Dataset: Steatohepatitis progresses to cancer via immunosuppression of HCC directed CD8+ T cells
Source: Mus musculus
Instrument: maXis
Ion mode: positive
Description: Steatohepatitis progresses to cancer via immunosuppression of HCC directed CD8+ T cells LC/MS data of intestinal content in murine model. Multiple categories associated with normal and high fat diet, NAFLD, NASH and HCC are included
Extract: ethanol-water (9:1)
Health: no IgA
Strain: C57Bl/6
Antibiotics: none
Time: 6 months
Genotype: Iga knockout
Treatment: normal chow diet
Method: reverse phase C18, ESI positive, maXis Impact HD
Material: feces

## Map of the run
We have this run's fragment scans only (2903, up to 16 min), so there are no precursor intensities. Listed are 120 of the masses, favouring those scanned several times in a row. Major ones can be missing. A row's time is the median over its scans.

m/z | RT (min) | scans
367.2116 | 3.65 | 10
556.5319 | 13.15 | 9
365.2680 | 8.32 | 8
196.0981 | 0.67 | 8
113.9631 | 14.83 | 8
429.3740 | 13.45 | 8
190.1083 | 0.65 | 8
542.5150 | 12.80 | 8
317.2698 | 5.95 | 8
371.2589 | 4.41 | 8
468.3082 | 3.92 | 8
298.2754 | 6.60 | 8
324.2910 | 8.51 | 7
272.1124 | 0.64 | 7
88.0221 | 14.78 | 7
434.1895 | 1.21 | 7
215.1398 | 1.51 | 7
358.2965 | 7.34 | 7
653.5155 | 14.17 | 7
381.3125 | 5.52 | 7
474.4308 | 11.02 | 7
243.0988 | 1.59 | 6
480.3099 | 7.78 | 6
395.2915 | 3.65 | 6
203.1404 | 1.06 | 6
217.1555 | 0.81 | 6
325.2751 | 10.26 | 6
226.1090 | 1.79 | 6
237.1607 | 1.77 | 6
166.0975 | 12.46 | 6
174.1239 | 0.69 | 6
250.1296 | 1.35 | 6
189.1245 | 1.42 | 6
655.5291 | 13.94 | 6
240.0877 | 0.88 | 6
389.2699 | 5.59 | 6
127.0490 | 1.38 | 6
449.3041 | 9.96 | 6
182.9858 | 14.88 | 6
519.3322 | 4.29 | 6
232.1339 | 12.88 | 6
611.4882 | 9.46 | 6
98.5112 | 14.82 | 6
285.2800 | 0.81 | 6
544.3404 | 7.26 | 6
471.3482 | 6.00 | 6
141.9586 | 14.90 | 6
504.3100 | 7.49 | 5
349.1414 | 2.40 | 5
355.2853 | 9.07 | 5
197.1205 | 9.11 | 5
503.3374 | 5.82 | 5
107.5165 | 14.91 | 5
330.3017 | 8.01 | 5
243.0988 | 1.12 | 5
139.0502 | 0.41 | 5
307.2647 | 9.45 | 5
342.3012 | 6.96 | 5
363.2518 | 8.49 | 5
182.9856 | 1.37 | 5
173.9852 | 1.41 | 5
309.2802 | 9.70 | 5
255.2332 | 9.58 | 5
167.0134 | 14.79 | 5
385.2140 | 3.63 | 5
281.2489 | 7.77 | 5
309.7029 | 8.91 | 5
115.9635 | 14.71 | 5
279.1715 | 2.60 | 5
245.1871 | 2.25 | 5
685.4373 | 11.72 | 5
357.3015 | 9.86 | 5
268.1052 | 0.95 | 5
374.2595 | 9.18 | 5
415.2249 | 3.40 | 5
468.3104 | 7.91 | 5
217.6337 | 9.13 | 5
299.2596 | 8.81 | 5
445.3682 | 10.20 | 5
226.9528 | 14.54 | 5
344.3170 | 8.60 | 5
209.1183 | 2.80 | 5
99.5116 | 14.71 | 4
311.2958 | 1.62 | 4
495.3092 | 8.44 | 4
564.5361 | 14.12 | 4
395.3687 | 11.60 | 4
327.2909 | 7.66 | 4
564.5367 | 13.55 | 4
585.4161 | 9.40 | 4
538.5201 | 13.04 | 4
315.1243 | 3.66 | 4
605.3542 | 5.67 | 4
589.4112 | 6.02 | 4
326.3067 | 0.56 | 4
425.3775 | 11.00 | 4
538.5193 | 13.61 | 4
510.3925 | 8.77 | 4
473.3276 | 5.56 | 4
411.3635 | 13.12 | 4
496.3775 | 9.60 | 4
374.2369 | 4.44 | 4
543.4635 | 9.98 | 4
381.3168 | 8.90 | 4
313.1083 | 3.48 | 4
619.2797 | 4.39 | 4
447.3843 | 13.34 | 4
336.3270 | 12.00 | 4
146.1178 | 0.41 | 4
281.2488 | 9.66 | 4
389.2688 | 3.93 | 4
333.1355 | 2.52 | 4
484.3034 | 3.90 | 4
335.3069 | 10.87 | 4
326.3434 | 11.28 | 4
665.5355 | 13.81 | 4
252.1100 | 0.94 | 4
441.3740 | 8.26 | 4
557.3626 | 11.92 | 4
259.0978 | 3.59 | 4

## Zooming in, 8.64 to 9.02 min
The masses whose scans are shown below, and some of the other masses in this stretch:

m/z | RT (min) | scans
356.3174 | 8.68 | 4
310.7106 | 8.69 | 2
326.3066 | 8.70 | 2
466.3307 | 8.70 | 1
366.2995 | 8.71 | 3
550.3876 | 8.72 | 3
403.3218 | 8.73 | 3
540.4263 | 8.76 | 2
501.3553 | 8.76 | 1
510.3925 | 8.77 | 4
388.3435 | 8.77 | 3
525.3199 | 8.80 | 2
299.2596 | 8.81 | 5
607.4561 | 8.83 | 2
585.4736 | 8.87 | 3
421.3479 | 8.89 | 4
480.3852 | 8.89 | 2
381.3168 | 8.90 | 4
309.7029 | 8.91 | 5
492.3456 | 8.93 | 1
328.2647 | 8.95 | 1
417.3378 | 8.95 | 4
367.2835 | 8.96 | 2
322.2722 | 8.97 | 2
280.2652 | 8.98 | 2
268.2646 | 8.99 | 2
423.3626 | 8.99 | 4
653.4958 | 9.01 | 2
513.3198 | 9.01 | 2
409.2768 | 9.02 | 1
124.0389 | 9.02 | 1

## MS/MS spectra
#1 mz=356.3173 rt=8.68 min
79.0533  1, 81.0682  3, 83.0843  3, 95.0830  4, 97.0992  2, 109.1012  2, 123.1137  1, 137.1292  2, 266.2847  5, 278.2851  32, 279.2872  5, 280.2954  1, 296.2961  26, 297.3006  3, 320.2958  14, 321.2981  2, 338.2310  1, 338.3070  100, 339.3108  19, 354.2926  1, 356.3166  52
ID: Best ion formula, uncertain: C21H42NO3+. A better scan would help confirm this.

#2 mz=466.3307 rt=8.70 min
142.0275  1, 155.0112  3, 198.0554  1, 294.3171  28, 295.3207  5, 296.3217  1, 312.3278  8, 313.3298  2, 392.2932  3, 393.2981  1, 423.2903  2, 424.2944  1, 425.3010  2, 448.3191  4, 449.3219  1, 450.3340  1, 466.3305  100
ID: The ion is C23H49NO6P+. A better scan would help confirm this.

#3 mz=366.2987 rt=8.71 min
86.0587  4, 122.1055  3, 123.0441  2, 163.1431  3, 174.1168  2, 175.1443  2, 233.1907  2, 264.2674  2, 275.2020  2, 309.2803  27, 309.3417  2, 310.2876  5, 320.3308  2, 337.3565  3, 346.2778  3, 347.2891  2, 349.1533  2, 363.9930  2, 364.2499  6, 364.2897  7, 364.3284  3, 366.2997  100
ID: Fragments with one fitting formula: 123.0441 C7H7O2+. No formula scored well. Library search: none.

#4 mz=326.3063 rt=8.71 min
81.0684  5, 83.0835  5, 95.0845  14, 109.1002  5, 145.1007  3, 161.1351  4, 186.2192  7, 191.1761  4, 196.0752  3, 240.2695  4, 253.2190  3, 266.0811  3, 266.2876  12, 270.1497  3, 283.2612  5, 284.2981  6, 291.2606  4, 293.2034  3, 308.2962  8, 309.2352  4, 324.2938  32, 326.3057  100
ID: The ion is C20H40NO2+.

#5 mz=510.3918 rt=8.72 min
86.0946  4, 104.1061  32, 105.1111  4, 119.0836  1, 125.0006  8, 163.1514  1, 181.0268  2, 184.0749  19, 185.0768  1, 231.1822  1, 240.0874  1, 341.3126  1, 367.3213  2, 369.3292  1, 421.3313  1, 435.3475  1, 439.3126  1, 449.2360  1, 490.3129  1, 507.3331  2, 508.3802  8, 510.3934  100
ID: The ion is C26H57NO6P+. A better scan would help confirm this.

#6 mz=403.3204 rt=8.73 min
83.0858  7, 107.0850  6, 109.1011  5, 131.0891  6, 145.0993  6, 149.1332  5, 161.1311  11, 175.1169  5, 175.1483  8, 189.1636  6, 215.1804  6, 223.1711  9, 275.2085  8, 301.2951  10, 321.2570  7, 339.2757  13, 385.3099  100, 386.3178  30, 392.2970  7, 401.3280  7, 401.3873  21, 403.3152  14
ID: Best ion formula, uncertain: C26H43O3+. Confidence 0.61.
Assigned peaks:
83.0858 C6H11+
107.0850 C8H11+
109.1011 C8H13+
149.1332 C11H17+
175.1483 C13H19+
189.1636 C14H21+
321.2570 C24H33+
385.3099 C26H41O2+ (loss of H2O)
386.3178 C26H42O2+•
403.3152 C26H43O3+ precursor

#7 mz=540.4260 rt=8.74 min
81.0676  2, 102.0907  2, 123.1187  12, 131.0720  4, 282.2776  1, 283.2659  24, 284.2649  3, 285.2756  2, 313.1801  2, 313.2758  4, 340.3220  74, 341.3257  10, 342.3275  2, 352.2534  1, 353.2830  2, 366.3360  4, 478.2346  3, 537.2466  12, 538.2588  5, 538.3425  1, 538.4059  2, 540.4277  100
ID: Best ion formula, uncertain: C31H58NO6+. A better scan would help confirm this. Confidence 0.88.
Assigned peaks:
340.3220 C21H42NO2+
366.3360 C23H44NO2+
540.4277 C31H58NO6+ precursor

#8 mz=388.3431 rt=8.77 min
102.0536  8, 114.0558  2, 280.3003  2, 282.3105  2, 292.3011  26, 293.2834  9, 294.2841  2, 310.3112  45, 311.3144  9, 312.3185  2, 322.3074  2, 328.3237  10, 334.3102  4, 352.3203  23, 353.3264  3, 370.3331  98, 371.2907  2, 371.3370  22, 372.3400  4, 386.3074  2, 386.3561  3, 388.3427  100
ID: Best ion formula, uncertain: C22H46NO4+. A better scan would help confirm this.

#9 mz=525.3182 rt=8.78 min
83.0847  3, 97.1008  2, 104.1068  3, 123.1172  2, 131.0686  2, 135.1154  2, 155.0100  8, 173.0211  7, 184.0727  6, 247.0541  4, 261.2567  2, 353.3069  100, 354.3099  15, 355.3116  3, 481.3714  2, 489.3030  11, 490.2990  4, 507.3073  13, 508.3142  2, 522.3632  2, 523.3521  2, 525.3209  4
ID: Best ion formula, uncertain: C25H50O9P+.

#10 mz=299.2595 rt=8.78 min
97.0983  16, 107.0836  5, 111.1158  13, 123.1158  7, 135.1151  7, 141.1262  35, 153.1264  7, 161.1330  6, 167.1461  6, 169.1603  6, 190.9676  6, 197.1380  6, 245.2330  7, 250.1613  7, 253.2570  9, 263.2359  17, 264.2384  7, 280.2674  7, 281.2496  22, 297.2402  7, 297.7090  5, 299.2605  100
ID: Neutral losses: 2 H2O to 263.2359. No formula scored well. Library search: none.

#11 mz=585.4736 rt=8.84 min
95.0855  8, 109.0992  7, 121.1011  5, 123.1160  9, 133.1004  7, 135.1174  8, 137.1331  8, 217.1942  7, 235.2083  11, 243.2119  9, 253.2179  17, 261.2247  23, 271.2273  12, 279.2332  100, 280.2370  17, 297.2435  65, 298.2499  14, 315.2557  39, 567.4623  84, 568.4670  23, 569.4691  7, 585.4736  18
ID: Best ion formula, uncertain: C34H65O7+. A better scan would help confirm this.

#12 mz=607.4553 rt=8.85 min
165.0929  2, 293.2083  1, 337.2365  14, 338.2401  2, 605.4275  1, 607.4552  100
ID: Best ion formula, uncertain: C34H64NaO7+.
Assigned peaks:
293.2083 C16H30NaO3+
337.2365 C20H33O4+
607.4552 C34H64NaO7+ precursor

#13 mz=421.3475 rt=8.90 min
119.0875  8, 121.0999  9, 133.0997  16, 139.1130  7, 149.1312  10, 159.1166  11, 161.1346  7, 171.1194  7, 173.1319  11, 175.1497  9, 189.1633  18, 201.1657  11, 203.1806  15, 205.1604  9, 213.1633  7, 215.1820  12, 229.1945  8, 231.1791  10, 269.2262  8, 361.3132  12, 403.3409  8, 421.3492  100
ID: Fragments with one fitting formula: 173.1319 C13H17+, 159.1166 C12H15+. No formula scored well. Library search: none.

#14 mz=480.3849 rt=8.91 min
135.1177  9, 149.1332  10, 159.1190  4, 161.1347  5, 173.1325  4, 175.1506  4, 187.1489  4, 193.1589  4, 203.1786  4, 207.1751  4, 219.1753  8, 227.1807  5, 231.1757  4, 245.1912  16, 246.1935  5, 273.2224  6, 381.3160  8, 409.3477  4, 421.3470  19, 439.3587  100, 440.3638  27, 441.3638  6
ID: Best ion formula, uncertain: C32H50NO2+. Another ion of the same compound would help confirm this.

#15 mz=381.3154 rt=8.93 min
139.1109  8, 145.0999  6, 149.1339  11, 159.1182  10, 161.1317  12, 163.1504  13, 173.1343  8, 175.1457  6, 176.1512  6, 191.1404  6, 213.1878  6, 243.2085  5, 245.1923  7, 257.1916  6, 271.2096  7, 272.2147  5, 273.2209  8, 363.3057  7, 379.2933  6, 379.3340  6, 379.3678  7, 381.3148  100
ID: Best ion formula, uncertain: C27H41O+. A better scan would help confirm this.

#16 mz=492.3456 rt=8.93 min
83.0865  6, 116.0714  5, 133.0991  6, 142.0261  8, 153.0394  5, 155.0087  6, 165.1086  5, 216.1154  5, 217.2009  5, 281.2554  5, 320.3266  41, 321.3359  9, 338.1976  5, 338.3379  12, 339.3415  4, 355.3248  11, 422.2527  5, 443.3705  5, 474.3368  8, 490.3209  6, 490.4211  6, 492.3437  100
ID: Best ion formula, uncertain: C25H51NO6P+. A better scan would help confirm this.

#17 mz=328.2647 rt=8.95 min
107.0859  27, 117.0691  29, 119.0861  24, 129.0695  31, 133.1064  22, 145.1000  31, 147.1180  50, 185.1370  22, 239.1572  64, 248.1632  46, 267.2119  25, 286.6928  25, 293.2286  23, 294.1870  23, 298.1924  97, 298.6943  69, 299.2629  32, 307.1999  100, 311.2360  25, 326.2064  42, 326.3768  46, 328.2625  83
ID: Neutral losses: NH3 to 311.2360. Fragments with one fitting formula: 129.0695 C10H9+, 117.0691 C9H9+, 107.0859 C8H11+. No formula scored well. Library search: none.

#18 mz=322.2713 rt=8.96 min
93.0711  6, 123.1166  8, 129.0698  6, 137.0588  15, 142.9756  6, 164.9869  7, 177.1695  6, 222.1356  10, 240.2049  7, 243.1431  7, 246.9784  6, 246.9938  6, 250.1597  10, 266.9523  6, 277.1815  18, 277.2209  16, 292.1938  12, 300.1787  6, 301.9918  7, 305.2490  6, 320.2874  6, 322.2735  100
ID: No formula scored well. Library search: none.

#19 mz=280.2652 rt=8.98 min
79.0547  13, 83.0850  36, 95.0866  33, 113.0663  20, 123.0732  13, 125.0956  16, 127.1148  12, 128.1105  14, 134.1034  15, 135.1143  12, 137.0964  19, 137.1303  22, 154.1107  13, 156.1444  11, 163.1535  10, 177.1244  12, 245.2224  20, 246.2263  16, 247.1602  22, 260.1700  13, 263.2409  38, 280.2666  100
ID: Fragments with one fitting formula: 137.0964 C9H13O+, 79.0547 C6H7+. No formula scored well. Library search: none.

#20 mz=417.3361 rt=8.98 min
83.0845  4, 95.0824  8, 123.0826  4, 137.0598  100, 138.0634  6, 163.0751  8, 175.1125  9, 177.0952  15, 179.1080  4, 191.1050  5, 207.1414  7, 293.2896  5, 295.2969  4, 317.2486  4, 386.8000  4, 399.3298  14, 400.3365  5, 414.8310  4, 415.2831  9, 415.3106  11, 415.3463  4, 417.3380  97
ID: The ion is C27H45O3+. A better scan would help confirm this. Confidence 0.94.
Assigned peaks:
83.0845 C6H11+
137.0598 C8H9O2+
163.0751 C10H11O2+
175.1125 C12H15O+
417.3380 C27H45O3+ precursor

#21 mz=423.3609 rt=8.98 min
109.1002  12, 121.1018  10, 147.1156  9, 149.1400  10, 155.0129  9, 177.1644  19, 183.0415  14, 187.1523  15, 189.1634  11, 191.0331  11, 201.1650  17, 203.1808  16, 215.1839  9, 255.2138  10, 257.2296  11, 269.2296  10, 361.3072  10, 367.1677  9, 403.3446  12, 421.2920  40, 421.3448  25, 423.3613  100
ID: Fragments with one fitting formula: 149.1400 C5H17N4O+. No formula scored well. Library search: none.

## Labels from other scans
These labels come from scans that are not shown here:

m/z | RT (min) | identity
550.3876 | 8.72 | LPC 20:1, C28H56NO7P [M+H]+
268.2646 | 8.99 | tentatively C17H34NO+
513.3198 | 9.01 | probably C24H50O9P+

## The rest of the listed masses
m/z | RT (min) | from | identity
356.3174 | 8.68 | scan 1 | tentatively C21H42NO3+
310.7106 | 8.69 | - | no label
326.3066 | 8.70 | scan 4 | probably C20H40NO2+
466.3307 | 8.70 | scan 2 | probably C23H49NO6P+
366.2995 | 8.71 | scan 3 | no label
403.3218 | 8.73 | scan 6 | tentatively C26H43O3+
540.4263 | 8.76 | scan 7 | tentatively C31H58NO6+
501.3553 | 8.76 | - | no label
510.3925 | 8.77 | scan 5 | probably C26H57NO6P+
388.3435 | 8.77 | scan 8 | tentatively C22H46NO4+
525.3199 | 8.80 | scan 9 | tentatively C25H50O9P+
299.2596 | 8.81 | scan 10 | no label
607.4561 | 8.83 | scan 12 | tentatively C34H64NaO7+
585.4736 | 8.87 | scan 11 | tentatively C34H65O7+
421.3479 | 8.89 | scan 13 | no label
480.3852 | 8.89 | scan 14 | tentatively C32H50NO2+
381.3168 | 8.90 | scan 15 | tentatively C27H41O+
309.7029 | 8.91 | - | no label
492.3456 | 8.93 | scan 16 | tentatively C25H51NO6P+
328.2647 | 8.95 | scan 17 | no label
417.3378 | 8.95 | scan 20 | probably C27H45O3+
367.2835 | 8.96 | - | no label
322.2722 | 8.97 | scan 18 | no label
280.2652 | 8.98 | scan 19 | no label
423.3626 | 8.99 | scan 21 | no label
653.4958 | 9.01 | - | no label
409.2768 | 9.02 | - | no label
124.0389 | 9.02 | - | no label